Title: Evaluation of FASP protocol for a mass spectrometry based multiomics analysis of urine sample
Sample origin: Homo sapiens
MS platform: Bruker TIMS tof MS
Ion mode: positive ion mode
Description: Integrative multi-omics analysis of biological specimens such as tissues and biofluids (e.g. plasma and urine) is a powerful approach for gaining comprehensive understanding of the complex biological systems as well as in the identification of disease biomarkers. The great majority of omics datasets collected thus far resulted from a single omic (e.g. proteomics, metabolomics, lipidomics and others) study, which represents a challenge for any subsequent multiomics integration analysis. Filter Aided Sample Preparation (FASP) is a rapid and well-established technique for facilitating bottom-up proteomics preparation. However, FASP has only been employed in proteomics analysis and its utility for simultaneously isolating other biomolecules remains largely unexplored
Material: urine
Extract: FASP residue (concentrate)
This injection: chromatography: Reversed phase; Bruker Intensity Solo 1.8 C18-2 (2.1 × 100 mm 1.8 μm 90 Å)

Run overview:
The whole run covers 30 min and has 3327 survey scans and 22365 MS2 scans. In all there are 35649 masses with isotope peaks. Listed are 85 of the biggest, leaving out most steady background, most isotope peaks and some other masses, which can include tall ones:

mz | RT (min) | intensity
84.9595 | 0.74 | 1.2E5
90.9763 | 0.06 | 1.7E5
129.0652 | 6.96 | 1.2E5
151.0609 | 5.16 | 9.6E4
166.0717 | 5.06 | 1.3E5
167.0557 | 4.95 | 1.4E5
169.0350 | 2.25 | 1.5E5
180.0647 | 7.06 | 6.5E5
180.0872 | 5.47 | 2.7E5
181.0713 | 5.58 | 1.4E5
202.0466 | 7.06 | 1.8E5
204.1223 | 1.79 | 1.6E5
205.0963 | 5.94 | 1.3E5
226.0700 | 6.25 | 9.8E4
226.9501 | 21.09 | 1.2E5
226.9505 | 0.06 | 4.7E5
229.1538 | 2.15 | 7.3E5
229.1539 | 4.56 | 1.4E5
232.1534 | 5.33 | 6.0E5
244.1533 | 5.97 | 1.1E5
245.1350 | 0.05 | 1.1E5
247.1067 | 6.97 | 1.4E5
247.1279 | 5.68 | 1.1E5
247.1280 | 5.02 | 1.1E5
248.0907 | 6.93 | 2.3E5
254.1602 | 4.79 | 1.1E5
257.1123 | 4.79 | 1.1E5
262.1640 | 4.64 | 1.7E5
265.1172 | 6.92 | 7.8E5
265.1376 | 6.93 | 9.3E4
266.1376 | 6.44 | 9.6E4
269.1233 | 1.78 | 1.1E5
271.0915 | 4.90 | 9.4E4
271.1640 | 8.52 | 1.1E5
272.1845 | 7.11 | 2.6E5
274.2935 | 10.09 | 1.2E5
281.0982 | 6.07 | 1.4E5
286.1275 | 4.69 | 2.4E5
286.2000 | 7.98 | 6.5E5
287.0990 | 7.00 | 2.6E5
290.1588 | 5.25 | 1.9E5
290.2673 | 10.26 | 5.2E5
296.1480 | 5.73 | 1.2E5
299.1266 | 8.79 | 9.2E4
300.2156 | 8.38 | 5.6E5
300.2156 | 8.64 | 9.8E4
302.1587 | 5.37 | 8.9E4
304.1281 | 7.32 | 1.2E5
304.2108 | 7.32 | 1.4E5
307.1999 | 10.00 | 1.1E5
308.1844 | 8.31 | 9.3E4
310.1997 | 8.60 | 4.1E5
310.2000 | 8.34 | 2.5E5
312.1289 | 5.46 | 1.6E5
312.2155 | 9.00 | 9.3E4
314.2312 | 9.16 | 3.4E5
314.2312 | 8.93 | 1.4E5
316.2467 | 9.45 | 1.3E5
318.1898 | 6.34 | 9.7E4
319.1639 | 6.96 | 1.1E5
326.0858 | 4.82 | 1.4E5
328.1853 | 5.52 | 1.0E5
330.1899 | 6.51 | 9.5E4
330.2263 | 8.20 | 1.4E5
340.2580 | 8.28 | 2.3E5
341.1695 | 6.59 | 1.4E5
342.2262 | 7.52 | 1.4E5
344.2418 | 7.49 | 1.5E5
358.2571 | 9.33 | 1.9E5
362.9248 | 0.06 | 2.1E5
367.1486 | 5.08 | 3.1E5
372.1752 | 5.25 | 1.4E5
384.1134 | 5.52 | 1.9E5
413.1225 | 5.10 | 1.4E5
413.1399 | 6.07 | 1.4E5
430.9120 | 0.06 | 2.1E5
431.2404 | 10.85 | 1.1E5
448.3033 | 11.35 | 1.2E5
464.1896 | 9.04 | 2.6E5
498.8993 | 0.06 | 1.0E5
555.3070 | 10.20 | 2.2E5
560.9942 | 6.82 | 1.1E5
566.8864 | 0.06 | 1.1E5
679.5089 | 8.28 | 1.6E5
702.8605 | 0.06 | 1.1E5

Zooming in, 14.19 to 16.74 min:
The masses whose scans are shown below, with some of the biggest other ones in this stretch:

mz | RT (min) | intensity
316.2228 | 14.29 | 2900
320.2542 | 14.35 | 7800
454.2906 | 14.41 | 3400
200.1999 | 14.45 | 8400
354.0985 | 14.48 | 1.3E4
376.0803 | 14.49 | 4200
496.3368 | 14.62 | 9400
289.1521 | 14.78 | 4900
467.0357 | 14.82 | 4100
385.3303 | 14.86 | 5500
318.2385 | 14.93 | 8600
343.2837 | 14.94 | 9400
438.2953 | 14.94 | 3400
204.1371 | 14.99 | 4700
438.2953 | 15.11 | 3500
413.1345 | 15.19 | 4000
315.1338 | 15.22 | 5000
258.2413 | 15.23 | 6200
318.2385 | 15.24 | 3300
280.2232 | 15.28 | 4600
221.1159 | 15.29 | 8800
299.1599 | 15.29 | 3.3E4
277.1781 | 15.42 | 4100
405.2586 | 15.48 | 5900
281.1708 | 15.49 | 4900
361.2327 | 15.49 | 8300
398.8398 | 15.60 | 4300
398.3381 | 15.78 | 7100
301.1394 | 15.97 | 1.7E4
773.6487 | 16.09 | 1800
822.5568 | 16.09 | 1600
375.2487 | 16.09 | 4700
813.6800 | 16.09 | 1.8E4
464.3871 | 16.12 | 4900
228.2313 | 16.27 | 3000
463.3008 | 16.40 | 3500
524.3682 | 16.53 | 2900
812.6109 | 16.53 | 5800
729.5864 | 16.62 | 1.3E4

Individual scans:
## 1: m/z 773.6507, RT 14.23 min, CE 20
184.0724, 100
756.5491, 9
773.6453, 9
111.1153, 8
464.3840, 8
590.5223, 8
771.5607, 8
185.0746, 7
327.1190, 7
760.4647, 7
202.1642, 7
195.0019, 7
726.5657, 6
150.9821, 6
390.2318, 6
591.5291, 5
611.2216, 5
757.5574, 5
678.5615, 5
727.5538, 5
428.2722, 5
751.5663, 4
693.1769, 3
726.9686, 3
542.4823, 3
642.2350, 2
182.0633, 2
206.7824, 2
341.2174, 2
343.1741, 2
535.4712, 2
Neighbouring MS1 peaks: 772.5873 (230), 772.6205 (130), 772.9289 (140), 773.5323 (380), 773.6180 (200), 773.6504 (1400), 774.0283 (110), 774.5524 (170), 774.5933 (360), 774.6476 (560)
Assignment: Likely the lipid SM 39:1;O2 (C44H89N2O6P, [M+H]+). Estimated probability 0.82. The spectrum may be mixed.
Peaks:
  773.6453 precursor
  464.3840 C25H55NO4P+
  184.0724 C5H15NO4P+

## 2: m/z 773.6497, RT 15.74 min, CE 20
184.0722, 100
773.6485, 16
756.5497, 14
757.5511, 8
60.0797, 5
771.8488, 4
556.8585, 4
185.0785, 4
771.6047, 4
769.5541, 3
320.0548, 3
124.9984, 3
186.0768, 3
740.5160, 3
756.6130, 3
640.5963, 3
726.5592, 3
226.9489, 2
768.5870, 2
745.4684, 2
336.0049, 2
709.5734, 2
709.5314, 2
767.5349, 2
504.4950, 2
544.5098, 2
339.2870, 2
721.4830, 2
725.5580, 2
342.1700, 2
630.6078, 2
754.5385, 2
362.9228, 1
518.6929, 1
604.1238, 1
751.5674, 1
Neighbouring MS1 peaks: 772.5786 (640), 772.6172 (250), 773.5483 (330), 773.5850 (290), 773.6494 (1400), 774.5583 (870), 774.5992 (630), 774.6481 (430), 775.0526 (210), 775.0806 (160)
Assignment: [M+H]+ of SM 39:1;O2, C44H89N2O6P (rule-based lipid annotation).
Peaks:
  773.6485 precursor
  184.0722 C5H15NO4P+
  60.0797 C3H10N+

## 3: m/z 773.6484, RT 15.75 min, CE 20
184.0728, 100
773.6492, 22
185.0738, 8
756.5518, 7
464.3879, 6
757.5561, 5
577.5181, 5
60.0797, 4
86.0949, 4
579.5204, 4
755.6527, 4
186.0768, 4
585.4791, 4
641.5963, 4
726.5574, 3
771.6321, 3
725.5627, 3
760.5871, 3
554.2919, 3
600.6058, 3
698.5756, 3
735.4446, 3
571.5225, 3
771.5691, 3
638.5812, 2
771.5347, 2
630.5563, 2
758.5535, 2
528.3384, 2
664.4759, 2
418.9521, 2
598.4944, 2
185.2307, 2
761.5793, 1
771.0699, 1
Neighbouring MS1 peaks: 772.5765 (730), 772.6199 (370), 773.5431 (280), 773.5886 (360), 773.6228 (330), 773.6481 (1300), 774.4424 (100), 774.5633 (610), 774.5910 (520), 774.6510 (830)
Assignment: Ion C44H90N2O6P+, likely [M+H]+ of C44H89N2O6P; structure open. A better scan would help confirm this. Estimated probability 0.92. The spectrum may be mixed.
Peaks:
  773.6492 precursor
  184.0728 C5H15NO4P+
  60.0797 C3H10N+

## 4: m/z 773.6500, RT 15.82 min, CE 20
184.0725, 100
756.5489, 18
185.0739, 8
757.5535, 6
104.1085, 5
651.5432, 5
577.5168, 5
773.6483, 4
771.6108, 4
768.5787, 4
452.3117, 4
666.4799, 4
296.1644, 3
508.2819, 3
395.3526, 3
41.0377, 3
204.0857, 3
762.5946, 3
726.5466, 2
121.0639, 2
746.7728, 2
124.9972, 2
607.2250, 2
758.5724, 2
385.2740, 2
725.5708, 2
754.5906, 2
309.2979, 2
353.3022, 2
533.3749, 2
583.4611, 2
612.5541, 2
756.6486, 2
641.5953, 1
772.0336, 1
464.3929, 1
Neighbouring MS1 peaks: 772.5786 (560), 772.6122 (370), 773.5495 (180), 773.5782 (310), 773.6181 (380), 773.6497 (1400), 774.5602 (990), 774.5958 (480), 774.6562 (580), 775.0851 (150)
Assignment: Ion C44H90N2O6P+, likely [M+H]+ of C44H89N2O6P; structure open. Estimated probability 0.94.
Peaks:
  773.6483 precursor
  651.5432 C35H76N2O6P+
  184.0725 C5H15NO4P+

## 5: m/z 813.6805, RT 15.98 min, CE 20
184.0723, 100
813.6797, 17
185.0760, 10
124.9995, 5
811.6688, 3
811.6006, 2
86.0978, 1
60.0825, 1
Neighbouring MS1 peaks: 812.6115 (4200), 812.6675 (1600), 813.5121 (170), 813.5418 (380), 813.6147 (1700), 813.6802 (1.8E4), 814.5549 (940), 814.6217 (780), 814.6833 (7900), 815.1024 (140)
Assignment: Fragments are those of a sphingomyelin. Mass fits SM 42:2;O2, C47H93N2O6P, as [M+H]+. Only the total of carbons and double bonds is known.
Peaks:
  813.6797 precursor
  184.0723 C5H15NO4P+
  124.9995 C2H6O4P+

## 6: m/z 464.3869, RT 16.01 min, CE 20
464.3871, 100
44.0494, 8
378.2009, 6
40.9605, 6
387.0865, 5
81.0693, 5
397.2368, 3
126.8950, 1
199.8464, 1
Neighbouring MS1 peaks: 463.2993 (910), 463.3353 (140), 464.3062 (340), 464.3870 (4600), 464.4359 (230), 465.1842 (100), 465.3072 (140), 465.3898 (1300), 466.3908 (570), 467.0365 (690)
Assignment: Fragments with one fitting formula: 81.0693 C6H9+, 44.0494 C2H6N+.

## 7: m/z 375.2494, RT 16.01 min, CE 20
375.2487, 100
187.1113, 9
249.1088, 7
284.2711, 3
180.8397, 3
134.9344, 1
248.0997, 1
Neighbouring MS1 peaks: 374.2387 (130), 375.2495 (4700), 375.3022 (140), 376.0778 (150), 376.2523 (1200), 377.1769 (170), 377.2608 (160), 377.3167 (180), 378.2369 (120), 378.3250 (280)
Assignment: Tentative composition C21H36NaO4+. Estimated probability 0.58.
Peaks:
  375.2487 precursor
  249.1088 C12H18NaO4+
  187.1113 C13H15O+

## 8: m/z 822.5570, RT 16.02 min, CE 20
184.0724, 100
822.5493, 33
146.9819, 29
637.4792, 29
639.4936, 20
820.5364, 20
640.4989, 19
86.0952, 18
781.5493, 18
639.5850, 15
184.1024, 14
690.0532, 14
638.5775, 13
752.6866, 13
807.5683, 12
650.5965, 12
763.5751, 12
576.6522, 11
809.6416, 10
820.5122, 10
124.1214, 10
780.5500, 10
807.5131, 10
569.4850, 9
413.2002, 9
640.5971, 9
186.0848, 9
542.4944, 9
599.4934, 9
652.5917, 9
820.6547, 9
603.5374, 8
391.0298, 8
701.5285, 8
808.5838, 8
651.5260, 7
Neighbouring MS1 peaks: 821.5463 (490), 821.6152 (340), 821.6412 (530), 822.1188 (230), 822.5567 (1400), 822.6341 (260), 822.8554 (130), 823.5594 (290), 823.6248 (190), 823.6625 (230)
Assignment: Tentative composition C44H82NNaO9P+. A better scan would help confirm this. Estimated probability 0.72.
Peaks:
  822.5493 precursor
  640.5971 C41H79NNaO2+
  146.9819 C2H5NaO4P+
  86.0952 C5H12N+

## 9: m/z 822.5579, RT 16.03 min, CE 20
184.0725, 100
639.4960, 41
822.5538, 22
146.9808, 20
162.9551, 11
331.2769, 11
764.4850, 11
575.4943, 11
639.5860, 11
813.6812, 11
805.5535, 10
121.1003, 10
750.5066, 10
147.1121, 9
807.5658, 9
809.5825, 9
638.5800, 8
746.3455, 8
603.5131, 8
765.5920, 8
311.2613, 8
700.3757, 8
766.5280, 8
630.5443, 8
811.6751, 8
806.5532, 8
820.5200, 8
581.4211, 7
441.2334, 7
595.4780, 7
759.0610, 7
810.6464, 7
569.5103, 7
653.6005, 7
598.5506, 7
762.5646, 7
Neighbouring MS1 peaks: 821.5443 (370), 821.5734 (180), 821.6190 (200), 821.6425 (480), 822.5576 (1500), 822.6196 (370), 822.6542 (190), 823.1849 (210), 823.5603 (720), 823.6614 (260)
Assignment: A weak lead: PC 38:6;O, C46H80NO9P, [M+H]+. A better scan would help confirm this. Estimated probability 0.69. The spectrum may be mixed.
Peaks:
  822.5538 precursor
  764.4850 C42H71NO9P+
  750.5066 C42H73NO8P+
  630.5443 C40H72NO4+
  603.5131 C42H67O2+
  569.5103 C35H69O5+
  184.0725 C5H15NO4P+
  121.1003 C9H13+

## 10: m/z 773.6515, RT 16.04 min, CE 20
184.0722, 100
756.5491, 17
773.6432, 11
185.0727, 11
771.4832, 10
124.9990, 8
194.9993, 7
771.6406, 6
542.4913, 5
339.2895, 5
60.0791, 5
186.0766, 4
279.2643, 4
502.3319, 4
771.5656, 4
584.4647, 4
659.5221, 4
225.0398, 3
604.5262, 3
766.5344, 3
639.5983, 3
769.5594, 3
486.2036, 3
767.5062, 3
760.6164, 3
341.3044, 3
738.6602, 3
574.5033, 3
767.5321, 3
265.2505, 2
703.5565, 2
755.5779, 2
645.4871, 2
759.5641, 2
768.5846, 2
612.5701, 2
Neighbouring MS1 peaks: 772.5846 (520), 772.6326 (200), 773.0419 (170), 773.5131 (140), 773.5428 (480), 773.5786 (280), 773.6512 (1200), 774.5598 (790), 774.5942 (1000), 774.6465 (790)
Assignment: Likely the lipid SM 39:1;O2 (C44H89N2O6P, [M+H]+). Estimated probability 0.74. The spectrum may be mixed.
Peaks:
  773.6432 precursor
  184.0722 C5H15NO4P+
  124.9990 C2H6O4P+

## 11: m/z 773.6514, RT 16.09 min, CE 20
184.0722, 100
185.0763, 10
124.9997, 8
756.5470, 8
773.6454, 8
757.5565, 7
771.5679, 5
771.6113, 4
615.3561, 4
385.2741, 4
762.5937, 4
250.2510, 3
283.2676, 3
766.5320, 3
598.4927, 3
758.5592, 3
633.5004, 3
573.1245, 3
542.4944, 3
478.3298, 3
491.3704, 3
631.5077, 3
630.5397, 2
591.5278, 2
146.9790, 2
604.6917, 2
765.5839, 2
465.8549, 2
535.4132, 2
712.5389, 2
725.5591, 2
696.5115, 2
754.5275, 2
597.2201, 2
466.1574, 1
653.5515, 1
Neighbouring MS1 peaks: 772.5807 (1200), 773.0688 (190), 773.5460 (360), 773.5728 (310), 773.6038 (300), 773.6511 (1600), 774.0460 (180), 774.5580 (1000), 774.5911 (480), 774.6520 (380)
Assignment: Likely the lipid SM 39:1;O2 (C44H89N2O6P, [M+H]+). Estimated probability 0.74. The spectrum may be mixed.
Peaks:
  773.6454 precursor
  184.0722 C5H15NO4P+
  124.9997 C2H6O4P+

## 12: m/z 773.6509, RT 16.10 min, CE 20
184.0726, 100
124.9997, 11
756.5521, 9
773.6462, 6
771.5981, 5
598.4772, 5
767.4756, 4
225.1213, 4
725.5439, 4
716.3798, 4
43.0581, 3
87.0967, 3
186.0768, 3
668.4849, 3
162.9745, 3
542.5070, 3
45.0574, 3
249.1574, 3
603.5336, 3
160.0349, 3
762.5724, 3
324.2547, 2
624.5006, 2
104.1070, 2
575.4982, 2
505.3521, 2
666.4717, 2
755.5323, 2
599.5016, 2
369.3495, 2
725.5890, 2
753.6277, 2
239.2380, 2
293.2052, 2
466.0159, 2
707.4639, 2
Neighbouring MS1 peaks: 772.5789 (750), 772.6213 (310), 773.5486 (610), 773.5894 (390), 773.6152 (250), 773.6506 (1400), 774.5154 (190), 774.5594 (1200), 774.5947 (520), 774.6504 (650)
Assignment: Likely the lipid SM 39:1;O2 (C44H89N2O6P, [M+H]+). Estimated probability 0.80. The spectrum may be mixed.
Peaks:
  773.6462 precursor
  184.0726 C5H15NO4P+
  124.9997 C2H6O4P+

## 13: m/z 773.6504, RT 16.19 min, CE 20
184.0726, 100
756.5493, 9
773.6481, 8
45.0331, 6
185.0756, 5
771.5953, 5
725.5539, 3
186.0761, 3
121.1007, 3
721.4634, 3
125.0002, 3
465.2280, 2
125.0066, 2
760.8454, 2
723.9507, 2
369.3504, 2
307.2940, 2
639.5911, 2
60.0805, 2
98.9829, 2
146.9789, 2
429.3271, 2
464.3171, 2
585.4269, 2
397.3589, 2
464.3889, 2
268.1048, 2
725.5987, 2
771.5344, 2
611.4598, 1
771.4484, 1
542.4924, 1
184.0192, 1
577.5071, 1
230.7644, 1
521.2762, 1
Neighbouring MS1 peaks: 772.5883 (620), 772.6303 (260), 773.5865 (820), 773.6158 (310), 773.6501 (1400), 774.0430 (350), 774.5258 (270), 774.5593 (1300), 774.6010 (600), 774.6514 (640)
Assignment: [M+H]+ of SM 39:1;O2, C44H89N2O6P. Estimated probability 0.92.
Peaks:
  773.6481 precursor
  184.0726 C5H15NO4P+
  45.0331 C2H5O+

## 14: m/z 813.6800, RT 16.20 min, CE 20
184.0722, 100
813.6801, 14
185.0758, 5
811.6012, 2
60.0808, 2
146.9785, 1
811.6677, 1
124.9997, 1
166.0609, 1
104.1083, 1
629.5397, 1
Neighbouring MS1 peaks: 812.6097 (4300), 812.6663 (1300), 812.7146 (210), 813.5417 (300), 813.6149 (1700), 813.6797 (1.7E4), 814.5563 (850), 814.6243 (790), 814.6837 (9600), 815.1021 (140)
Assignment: SM 42:2;O2, C47H93N2O6P, [M+H]+; sphingomyelin by its class-specific fragments.
Peaks:
  813.6801 precursor
  184.0722 C5H15NO4P+

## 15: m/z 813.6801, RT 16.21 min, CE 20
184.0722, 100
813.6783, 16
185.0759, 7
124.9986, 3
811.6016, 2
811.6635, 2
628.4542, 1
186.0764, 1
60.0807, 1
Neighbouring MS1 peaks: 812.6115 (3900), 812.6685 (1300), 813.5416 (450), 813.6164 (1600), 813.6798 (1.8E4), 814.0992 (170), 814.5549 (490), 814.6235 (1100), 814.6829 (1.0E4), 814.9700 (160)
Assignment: Lipid: SM 42:2;O2 (C47H93N2O6P, [M+H]+).
Peaks:
  813.6783 precursor
  184.0722 C5H15NO4P+

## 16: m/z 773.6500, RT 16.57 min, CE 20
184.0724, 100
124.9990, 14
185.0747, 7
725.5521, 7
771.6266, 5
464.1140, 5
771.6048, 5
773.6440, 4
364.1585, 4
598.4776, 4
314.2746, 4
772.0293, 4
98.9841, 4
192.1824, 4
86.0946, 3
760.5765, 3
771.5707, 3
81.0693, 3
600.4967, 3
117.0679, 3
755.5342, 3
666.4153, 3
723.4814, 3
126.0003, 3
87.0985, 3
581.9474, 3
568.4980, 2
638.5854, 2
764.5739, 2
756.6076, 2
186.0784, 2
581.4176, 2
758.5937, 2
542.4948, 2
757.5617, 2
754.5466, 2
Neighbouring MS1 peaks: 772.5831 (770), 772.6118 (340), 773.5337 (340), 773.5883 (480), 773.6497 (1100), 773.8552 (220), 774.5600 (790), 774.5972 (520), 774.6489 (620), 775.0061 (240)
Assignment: Likely the lipid SM 39:1;O2 (C44H89N2O6P, [M+H]+). Estimated probability 0.74. The spectrum may be mixed.
Peaks:
  773.6440 precursor
  184.0724 C5H15NO4P+
  124.9990 C2H6O4P+

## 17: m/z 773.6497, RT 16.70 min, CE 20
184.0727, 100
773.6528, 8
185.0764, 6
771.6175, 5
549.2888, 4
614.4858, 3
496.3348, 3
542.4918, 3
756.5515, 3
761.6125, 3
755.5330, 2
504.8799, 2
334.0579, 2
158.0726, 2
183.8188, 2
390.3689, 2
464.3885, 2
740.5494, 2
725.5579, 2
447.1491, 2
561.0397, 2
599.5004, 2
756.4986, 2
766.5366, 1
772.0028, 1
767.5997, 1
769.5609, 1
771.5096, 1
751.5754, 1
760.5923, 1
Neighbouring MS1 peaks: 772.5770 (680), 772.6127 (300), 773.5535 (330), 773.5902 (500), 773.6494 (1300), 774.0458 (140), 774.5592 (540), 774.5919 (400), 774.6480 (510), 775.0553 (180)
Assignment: [M+H]+ of SM 39:1;O2, C44H89N2O6P. Estimated probability 0.91.
Peaks:
  773.6528 precursor
  184.0727 C5H15NO4P+

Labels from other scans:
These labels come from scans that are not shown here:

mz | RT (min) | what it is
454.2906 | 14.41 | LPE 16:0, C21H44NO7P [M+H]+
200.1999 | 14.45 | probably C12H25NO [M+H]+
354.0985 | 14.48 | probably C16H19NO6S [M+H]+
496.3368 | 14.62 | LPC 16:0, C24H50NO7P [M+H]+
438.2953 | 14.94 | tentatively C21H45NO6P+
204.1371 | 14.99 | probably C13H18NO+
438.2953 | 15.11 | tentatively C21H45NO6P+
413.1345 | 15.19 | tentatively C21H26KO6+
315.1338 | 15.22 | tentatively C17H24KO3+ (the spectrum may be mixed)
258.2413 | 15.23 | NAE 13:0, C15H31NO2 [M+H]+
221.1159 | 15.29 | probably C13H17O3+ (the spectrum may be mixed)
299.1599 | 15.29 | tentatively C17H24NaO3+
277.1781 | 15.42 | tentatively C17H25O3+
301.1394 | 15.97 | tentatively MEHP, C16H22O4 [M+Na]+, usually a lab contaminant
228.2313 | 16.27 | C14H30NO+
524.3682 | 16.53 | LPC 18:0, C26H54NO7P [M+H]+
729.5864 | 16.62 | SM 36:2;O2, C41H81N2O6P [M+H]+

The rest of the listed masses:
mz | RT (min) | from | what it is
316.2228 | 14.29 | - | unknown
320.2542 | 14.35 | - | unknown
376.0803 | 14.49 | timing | probably [M+Na]+ of the molecule that gives 354.0985 (C16H19NO6S)
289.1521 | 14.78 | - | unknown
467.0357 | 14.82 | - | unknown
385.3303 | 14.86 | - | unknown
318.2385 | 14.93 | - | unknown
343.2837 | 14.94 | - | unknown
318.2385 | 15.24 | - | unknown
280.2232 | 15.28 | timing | probably [M+Na]+ of the molecule that gives 258.2413 (NAE 13:0)
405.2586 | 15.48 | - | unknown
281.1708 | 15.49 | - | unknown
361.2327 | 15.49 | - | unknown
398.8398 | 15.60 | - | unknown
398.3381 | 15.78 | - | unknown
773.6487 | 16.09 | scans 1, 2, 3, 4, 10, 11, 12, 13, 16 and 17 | likely SM 39:1;O2, C44H89N2O6P [M+H]+ (the spectrum may be mixed)
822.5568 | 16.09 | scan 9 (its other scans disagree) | tentatively PC 38:6;O, C46H80NO9P [M+H]+ (the spectrum may be mixed)
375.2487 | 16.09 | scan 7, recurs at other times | tentatively C21H36NaO4+ (perhaps background, or a peak's tail)
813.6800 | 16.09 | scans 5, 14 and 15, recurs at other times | SM 42:2;O2, C47H93N2O6P [M+H]+ (perhaps background, or a peak's tail)
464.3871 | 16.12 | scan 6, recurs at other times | unknown (perhaps background, or a peak's tail)
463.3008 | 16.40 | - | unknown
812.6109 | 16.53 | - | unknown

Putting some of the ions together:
- At 14.48 min, 2 masses probably come from one molecule, C16H19NO6S: 354.0985 [M+H]+ and 376.0803 [M+Na]+.
- At 15.23 min, 2 masses probably come from one molecule, NAE 13:0 (C15H31NO2): 258.2413 [M+H]+ and 280.2232 [M+Na]+.